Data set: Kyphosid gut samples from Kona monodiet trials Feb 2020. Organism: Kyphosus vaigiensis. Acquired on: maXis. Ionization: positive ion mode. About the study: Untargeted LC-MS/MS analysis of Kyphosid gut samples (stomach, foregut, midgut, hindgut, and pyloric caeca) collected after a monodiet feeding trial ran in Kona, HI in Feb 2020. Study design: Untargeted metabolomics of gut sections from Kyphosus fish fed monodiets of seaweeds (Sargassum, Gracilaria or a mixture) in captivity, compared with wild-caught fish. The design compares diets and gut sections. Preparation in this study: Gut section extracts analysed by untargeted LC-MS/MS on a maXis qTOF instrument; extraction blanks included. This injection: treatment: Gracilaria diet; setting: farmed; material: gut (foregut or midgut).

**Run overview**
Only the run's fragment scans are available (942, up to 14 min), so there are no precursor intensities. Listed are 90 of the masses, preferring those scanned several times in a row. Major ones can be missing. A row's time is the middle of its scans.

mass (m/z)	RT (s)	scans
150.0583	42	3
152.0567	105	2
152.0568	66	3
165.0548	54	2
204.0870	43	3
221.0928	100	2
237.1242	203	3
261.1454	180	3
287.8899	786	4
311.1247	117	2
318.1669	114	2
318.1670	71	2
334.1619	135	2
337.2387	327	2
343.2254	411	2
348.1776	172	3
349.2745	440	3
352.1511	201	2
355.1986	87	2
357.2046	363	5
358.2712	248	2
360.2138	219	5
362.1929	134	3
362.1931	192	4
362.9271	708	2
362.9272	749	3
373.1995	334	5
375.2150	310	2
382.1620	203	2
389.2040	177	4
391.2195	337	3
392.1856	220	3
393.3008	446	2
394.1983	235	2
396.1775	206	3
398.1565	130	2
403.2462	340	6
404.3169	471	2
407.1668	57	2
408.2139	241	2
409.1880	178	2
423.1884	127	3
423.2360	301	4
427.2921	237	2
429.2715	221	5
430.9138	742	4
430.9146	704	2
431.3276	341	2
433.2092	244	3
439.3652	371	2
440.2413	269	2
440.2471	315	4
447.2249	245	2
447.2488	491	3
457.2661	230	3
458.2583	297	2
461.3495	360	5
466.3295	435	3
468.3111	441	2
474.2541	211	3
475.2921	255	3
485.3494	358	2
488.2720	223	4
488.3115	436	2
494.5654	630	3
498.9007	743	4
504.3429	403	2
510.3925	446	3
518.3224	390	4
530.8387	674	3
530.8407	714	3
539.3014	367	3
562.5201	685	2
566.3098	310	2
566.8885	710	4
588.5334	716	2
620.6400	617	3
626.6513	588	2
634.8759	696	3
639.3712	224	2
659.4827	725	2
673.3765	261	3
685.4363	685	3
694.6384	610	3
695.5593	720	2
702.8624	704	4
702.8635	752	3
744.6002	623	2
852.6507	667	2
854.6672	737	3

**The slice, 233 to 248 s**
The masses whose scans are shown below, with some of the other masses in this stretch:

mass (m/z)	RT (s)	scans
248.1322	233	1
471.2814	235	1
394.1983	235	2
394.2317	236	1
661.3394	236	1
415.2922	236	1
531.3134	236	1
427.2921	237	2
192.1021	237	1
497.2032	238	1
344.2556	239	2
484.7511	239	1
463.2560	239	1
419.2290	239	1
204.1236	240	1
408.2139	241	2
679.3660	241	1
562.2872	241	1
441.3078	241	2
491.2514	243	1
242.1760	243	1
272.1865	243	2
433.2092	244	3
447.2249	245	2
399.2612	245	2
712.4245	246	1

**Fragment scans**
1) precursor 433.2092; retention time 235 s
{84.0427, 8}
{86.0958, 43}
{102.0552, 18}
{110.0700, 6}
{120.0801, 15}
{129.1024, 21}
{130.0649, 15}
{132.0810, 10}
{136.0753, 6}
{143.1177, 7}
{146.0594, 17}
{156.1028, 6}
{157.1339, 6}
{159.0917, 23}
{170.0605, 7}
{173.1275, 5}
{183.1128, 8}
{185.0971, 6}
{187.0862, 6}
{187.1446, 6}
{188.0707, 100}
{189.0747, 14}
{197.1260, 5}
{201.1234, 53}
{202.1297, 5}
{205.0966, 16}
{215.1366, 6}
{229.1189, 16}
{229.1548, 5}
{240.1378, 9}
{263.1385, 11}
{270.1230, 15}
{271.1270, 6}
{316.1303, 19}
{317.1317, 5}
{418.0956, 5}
Tentatively CCC(C)C(N)C(=O)NC(CC(=O)O)C(=O)NC(Cc1c[nH]c2ccccc12)C(=O)O or a related isomer (C21H28N4O6, [M+H]+).
Peaks: 86.0958 = C5H12N+; 102.0552 = C4H8NO2+; 110.0700 = C5H8N3+; 120.0801 = C8H10N+; 129.1024 = C6H13N2O+; 130.0649 = C9H8N+; 132.0810 = C9H10N+; 136.0753 = C8H10NO+; 143.1177 = C7H15N2O+; 146.0594 = C9H8NO+; 157.1339 = C8H17N2O+; 159.0917 = C10H11N2+; 170.0605 = C11H8NO+; 173.1275 = C8H17N2O2+; 183.1128 = C9H15N2O2+; 187.0862 = C11H11N2O+; 187.1446 = C9H19N2O2+; 188.0707 = C11H10NO2+; 201.1234 = C9H17N2O3+; 205.0966 = C11H13N2O2+; 229.1548 = C11H21N2O3+; 240.1378 = C16H18NO+ (C5H11N3O5 lost); 263.1385 = C14H19N2O3+ (C7H10N2O3 lost); 270.1230 = C15H16N3O2+ (C6H13NO4 lost)

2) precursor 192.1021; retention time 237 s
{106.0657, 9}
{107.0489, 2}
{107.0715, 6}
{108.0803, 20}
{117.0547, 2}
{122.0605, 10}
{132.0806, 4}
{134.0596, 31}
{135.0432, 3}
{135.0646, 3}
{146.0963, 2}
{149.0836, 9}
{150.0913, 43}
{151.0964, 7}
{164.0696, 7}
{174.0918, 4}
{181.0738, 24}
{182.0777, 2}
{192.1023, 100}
Ion formula C11H14NO2+; adduct and structure open. Likely class: Pyridines and derivatives.
Peaks: 106.0657 = C7H8N+ (C4H6O2 lost); 107.0489 = C7H7O+ (C4H7NO lost); 108.0803 = C7H10N+ (C4H4O2 lost); 122.0605 = C7H8NO+ (C4H6O lost); 132.0806 = C9H10N+ (C2H4O2 lost); 134.0596 = C8H8NO+ (C3H6O lost); 135.0432 = C8H7O2+ (C3H7N lost); 146.0963 = C10H12N+ (CH2O2 lost); 149.0836 = C9H11NO+•; 150.0913 = C9H12NO+ (C2H2O lost); 164.0696 = C9H10NO2+ (C2H4 lost); 174.0918 = C11H12NO+ (H2O lost); 192.1023 = C11H14NO2+ (precursor)

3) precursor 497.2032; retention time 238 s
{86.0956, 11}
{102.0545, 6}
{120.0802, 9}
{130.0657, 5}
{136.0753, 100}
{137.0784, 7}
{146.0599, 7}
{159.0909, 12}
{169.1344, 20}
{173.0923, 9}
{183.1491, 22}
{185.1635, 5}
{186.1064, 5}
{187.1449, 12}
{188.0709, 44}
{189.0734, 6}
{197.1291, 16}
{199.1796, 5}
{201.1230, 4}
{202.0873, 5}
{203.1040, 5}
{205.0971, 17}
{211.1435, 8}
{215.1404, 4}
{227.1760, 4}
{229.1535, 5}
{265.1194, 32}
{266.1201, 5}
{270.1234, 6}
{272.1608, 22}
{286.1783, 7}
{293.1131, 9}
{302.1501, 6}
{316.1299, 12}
Best ion formula, uncertain: C25H29N4O7+.
Peaks: 86.0956 = C5H12N+; 102.0545 = C4H8NO2+; 120.0802 = C8H10N+; 130.0657 = C9H8N+; 136.0753 = C8H10NO+; 146.0599 = C9H8NO+; 159.0909 = C10H11N2+; 173.0923 = C7H13N2O3+; 183.1491 = C10H19N2O+; 185.1635 = C10H21N2O+; 188.0709 = C11H10NO2+; 201.1230 = C9H17N2O3+; 205.0971 = C11H13N2O2+; 211.1435 = C11H19N2O2+; 229.1535 = C11H21N2O3+; 265.1194 = C16H15N3O+•; 270.1234 = C15H16N3O2+; 272.1608 = C12H22N3O4+; 293.1131 = C14H17N2O5+; 302.1501 = C16H20N3O3+ (C9H9NO4 lost)

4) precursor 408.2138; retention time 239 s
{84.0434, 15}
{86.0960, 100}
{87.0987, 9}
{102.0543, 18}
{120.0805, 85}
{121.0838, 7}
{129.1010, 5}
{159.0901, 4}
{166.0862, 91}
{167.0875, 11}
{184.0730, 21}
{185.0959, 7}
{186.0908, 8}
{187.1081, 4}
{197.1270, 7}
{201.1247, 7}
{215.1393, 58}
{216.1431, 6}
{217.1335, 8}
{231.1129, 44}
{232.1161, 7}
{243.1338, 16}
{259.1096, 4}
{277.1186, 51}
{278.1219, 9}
Ion C20H30N3O6+, likely [M+H]+ of C20H29N3O6; structure open.
Peaks: 84.0434 = C4H6NO+; 86.0960 = C5H12N+; 102.0543 = C4H8NO2+; 120.0805 = C8H10N+; 129.1010 = C6H13N2O+; 166.0862 = C9H12NO2+; 185.0959 = C13H13O+; 186.0908 = C12H12NO+; 187.1081 = C8H15N2O3+; 197.1270 = C10H17N2O2+; 215.1393 = C10H19N2O3+ (C10H11NO3 lost); 217.1335 = C13H17N2O+ (C7H13NO5 lost); 231.1129 = C13H15N2O2+ (C7H15NO4 lost); 243.1338 = C11H19N2O4+ (C9H11NO2 lost); 277.1186 = C14H17N2O4+ (C6H13NO2 lost)
Structure candidates for C20H29N3O6 [M+H]+, most likely first: Ile-Glu-Phe, CCC(C)C(N)C(=O)NC(CCC(=O)O)C(=O)NC(Cc1ccccc1)C(=O)O: 17%; Leu-Glu-Phe, CC(C)CC(N)C(=O)NC(CCC(=O)O)C(=O)NC(Cc1ccccc1)C(=O)O: 13%; something else: 70%

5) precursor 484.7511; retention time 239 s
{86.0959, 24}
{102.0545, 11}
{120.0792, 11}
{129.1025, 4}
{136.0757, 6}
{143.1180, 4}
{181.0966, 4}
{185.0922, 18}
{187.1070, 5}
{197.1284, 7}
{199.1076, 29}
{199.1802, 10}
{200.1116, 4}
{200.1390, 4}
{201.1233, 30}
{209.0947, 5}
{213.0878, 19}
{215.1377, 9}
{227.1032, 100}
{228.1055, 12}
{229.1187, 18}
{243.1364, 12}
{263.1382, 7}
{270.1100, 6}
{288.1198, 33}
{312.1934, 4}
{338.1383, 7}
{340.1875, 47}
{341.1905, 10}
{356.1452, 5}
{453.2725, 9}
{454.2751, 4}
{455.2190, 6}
Fragments with one fitting formula: 136.0757 C8H10NO+, 102.0545 C4H8NO2+, 86.0959 C5H12N+.

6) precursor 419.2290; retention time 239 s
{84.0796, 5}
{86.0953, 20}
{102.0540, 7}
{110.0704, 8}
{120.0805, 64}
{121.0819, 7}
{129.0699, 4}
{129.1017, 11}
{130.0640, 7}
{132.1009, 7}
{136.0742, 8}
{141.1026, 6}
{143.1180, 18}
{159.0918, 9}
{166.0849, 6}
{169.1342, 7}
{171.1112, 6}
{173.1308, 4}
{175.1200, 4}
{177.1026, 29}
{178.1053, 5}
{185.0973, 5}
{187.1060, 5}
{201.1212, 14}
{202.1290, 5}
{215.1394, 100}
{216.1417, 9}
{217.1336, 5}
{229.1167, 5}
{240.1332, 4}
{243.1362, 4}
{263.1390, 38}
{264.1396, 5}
Best ion formula, uncertain: C21H31N4O5+.
Peaks: 84.0796 = C5H10N+; 86.0953 = C5H12N+; 102.0540 = C4H8NO2+; 110.0704 = C5H8N3+; 120.0805 = C8H10N+; 129.0699 = C10H9+; 129.1017 = C6H13N2O+; 130.0640 = C9H8N+; 132.1009 = C6H14NO2+; 141.1026 = C7H13N2O+; 143.1180 = C7H15N2O+; 159.0918 = C10H11N2+; 177.1026 = C10H13N2O+; 215.1394 = C10H19N2O3+; 217.1336 = C13H17N2O+; 229.1167 = C10H17N2O4+ (C11H14N2O lost); 240.1332 = C11H18N3O3+ (C10H13NO2 lost); 263.1390 = C14H19N2O3+ (C7H12N2O2 lost)

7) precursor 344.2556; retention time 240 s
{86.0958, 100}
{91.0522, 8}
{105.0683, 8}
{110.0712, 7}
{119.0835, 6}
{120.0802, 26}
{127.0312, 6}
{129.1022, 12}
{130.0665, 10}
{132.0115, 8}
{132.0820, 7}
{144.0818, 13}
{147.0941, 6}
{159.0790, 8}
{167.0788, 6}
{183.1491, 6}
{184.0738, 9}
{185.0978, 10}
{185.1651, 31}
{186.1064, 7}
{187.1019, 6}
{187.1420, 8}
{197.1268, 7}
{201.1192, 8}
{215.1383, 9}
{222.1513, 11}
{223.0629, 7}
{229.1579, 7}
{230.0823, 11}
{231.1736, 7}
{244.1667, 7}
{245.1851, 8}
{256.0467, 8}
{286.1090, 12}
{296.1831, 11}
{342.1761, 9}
Best ion formula, uncertain: C17H34N3O4+.
Peaks: 86.0958 = C5H12N+; 110.0712 = C5H8N3+; 120.0802 = C8H10N+; 129.1022 = C6H13N2O+; 183.1491 = C10H19N2O+ (C7H15NO3 lost); 185.1651 = C10H21N2O+ (C7H13NO3 lost); 215.1383 = C10H19N2O3+ (C7H15NO lost); 229.1579 = C16H21O+; 231.1736 = C16H23O+; 245.1851 = C12H25N2O3+ (C5H9NO lost)

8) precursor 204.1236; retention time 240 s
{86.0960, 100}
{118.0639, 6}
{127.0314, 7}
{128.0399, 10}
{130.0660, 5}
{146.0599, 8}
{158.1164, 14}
Ion formula C9H18NO4+; adduct and structure open. Likely class: Carboxylic acids and derivatives.
Peaks: 86.0960 = C5H12N+ (C4H6O4 lost); 118.0639 = C8H8N+; 158.1164 = C8H16NO2+ (CH2O2 lost)

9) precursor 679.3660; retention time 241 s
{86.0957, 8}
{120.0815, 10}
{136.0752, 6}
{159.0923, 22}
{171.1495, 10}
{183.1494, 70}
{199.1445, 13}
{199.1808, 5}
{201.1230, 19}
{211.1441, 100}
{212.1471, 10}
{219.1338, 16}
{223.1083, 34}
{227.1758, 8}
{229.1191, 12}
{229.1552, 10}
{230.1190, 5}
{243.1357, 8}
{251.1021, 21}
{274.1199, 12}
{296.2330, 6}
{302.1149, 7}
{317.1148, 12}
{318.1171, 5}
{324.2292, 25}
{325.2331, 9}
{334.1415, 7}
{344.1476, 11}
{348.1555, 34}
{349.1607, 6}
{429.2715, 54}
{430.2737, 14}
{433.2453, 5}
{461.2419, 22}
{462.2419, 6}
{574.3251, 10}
Fragments with one fitting formula: 171.1495 C9H19N2O+, 136.0752 C8H10NO+, 86.0957 C5H12N+.

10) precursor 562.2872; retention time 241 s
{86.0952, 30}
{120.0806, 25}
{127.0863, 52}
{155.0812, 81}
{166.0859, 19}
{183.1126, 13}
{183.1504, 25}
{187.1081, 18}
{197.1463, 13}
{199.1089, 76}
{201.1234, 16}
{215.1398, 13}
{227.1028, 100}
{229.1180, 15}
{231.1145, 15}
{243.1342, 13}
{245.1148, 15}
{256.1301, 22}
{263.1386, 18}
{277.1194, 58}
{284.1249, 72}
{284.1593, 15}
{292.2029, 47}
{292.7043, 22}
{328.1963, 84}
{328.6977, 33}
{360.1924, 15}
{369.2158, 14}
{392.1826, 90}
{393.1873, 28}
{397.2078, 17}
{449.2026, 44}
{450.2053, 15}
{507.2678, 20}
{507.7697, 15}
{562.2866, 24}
Fragments with one fitting formula: 155.0812 C7H11N2O2+, 127.0863 C6H11N2O+, 120.0806 C8H10N+.

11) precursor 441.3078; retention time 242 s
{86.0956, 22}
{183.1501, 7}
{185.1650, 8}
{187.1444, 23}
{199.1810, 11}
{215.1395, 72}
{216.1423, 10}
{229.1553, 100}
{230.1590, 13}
Ion C22H41N4O5+, likely [M+H]+ of C22H40N4O5; structure open.
Peaks: 86.0956 = C5H12N+; 185.1650 = C10H21N2O+; 187.1444 = C9H19N2O2+; 199.1810 = C11H23N2O+; 215.1395 = C10H19N2O3+

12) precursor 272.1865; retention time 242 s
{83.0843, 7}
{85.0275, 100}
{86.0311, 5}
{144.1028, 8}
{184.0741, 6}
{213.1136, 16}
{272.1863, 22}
Ranked ion formulas (unconfirmed): C14H26NO4+, score 0.15. Fragments with one fitting formula: 85.0275 C4H5O2+.

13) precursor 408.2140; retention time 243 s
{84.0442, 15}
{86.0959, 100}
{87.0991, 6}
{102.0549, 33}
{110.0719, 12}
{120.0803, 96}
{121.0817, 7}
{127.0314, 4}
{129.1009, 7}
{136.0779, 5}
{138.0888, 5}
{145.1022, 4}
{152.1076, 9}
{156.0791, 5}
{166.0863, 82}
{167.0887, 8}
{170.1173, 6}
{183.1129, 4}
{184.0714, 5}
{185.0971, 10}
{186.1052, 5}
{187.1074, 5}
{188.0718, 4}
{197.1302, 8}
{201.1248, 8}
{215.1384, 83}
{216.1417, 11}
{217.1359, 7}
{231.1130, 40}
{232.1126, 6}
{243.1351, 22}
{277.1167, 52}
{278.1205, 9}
Ion C20H30N3O6+, likely [M+H]+ of C20H29N3O6; structure open.
Peaks: 84.0442 = C4H6NO+; 86.0959 = C5H12N+; 102.0549 = C4H8NO2+; 110.0719 = C5H8N3+; 120.0803 = C8H10N+; 152.1076 = C9H14NO+; 166.0863 = C9H12NO2+; 170.1173 = C9H16NO2+; 183.1129 = C9H15N2O2+; 184.0714 = C7H10N3O3+; 187.1074 = C8H15N2O3+; 215.1384 = C10H19N2O3+ (C10H11NO3 lost); 231.1130 = C13H15N2O2+ (C7H15NO4 lost); 232.1126 = C17H14N+; 243.1351 = C14H17N3O+•; 277.1167 = C14H17N2O4+ (C6H13NO2 lost)
Structure candidates for C20H29N3O6 [M+H]+, most likely first: Ile-Glu-Phe, CCC(C)C(N)C(=O)NC(CCC(=O)O)C(=O)NC(Cc1ccccc1)C(=O)O: 17%; Leu-Glu-Phe, CC(C)CC(N)C(=O)NC(CCC(=O)O)C(=O)NC(Cc1ccccc1)C(=O)O: 13%; something else: 70%

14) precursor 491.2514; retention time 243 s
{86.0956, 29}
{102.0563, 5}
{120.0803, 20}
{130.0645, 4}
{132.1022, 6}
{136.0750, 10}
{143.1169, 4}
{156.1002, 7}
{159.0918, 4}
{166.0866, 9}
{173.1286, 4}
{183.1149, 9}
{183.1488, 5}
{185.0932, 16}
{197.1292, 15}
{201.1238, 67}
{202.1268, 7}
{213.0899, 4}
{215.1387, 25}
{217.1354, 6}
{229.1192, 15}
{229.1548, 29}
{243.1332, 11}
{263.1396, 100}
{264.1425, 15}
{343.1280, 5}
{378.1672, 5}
Best ion formula, uncertain: C24H35N4O7+.
Peaks: 86.0956 = C5H12N+; 120.0803 = C8H10N+; 130.0645 = C9H8N+; 132.1022 = C6H14NO2+; 136.0750 = C8H10NO+; 143.1169 = C7H15N2O+; 159.0918 = C10H11N2+; 166.0866 = C9H12NO2+; 173.1286 = C8H17N2O2+; 183.1488 = C10H19N2O+; 201.1238 = C9H17N2O3+; 213.0899 = C14H13O2+; 215.1387 = C10H19N2O3+; 229.1548 = C11H21N2O3+; 243.1332 = C11H19N2O4+; 263.1396 = C14H19N2O3+; 343.1280 = C18H19N2O5+ (C6H16N2O2 lost)
Structure candidates for C24H34N4O7 [M+H]+, most likely first: CCC(C)C(NC(=O)C(N)CC(=O)O)C(=O)N1CCCC1C(=O)NC(Cc1ccccc1)C(=O)O: 21%; something else: 79%

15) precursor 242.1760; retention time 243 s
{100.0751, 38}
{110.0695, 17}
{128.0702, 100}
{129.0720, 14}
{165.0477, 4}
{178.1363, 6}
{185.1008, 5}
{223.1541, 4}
Ranked ion formulas (unconfirmed): C13H24NO3+, score 0.42. Fragments with one fitting formula: 128.0702 C6H10NO2+.

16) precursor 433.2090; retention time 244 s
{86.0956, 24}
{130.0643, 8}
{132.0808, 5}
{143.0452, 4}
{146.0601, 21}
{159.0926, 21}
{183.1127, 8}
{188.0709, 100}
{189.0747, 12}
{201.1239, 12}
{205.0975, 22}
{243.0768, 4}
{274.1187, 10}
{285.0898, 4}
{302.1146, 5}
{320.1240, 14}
Tentatively CCC(C)C(N)C(=O)NC(CC(=O)O)C(=O)NC(Cc1c[nH]c2ccccc12)C(=O)O or a related isomer (C21H28N4O6, [M+H]+). Likely class: Polypeptides.
Peaks: 86.0956 = C5H12N+; 130.0643 = C9H8N+; 132.0808 = C9H10N+; 143.0452 = C5H7N2O3+; 146.0601 = C9H8NO+; 183.1127 = C9H15N2O2+; 188.0709 = C11H10NO2+; 201.1239 = C9H17N2O3+; 205.0975 = C11H13N2O2+; 243.0768 = C13H11N2O3+ (C8H18N2O3 lost); 274.1187 = C14H16N3O3+ (C7H13NO3 lost); 320.1240 = C15H18N3O5+ (C6H11NO lost)

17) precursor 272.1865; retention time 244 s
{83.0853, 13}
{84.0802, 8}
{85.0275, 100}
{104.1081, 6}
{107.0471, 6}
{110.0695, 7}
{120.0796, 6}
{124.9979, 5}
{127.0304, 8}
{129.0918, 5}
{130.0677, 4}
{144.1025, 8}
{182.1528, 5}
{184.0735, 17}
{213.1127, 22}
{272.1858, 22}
[M+H]+ of CAR 7:1, C14H25NO4 (rule-based lipid annotation).
Peaks: 83.0853 = C6H11+ (C8H15NO4 lost); 84.0802 = C5H10N+ (C9H16O4 lost); 85.0275 = C4H5O2+ (C10H21NO2 lost); 120.0796 = C8H10N+; 144.1025 = C7H14NO2+ (C7H12O2 lost); 182.1528 = C11H20NO+ (C3H6O3 lost); 272.1858 = C14H26NO4+ (precursor)

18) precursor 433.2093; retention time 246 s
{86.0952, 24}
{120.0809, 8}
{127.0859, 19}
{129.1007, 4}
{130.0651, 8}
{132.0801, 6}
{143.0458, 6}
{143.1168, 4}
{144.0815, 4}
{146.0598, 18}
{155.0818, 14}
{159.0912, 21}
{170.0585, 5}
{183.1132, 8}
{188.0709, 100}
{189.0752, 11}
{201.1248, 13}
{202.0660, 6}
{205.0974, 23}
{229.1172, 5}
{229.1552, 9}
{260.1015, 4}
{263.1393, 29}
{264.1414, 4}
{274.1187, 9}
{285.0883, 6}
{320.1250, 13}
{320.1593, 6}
Tentatively CCC(C)C(N)C(=O)NC(CC(=O)O)C(=O)NC(Cc1c[nH]c2ccccc12)C(=O)O or a related isomer (C21H28N4O6, [M+H]+). Likely class: Polypeptides.
Peaks: 120.0809 = C8H10N+; 127.0859 = C6H11N2O+; 130.0651 = C9H8N+; 132.0801 = C9H10N+; 143.1168 = C7H15N2O+; 146.0598 = C9H8NO+; 155.0818 = C7H11N2O2+; 159.0912 = C10H11N2+; 183.1132 = C9H15N2O2+; 188.0709 = C11H10NO2+; 201.1248 = C12H15N3+•; 205.0974 = C11H13N2O2+; 229.1172 = C10H17N2O4+; 229.1552 = C11H21N2O3+; 260.1015 = C13H14N3O3+ (C8H15NO3 lost); 263.1393 = C14H19N2O3+ (C7H10N2O3 lost); 274.1187 = C14H16N3O3+ (C7H13NO3 lost); 320.1593 = C16H22N3O4+ (C5H7NO2 lost)

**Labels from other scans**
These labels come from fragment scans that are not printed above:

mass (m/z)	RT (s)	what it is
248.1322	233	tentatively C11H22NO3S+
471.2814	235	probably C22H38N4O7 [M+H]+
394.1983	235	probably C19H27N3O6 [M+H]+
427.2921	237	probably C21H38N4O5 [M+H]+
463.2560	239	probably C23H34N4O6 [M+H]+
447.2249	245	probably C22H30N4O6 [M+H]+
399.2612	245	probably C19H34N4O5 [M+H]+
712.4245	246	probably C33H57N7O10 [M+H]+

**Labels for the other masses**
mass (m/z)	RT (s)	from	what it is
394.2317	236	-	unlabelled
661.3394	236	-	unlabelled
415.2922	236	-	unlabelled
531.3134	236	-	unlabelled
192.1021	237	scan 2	C11H14NO2+
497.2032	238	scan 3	tentatively C25H29N4O7+
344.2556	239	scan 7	tentatively C17H34N3O4+
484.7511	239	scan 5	unlabelled
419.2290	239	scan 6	tentatively C21H31N4O5+
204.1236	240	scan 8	C9H18NO4+
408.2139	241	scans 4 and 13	probably C20H29N3O6 [M+H]+
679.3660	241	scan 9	unlabelled
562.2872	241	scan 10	unlabelled
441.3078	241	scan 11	probably C22H40N4O5 [M+H]+
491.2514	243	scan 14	tentatively C24H35N4O7+
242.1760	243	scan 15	unlabelled
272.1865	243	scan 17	CAR 7:1, C14H25NO4 [M+H]+
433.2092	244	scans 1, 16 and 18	tentatively CCC(C)C(N)C(=O)NC(CC(=O)O)C(=O)NC(Cc1c[nH]c2ccccc12)C(=O)O or an isomer, C21H28N4O6 [M+H]+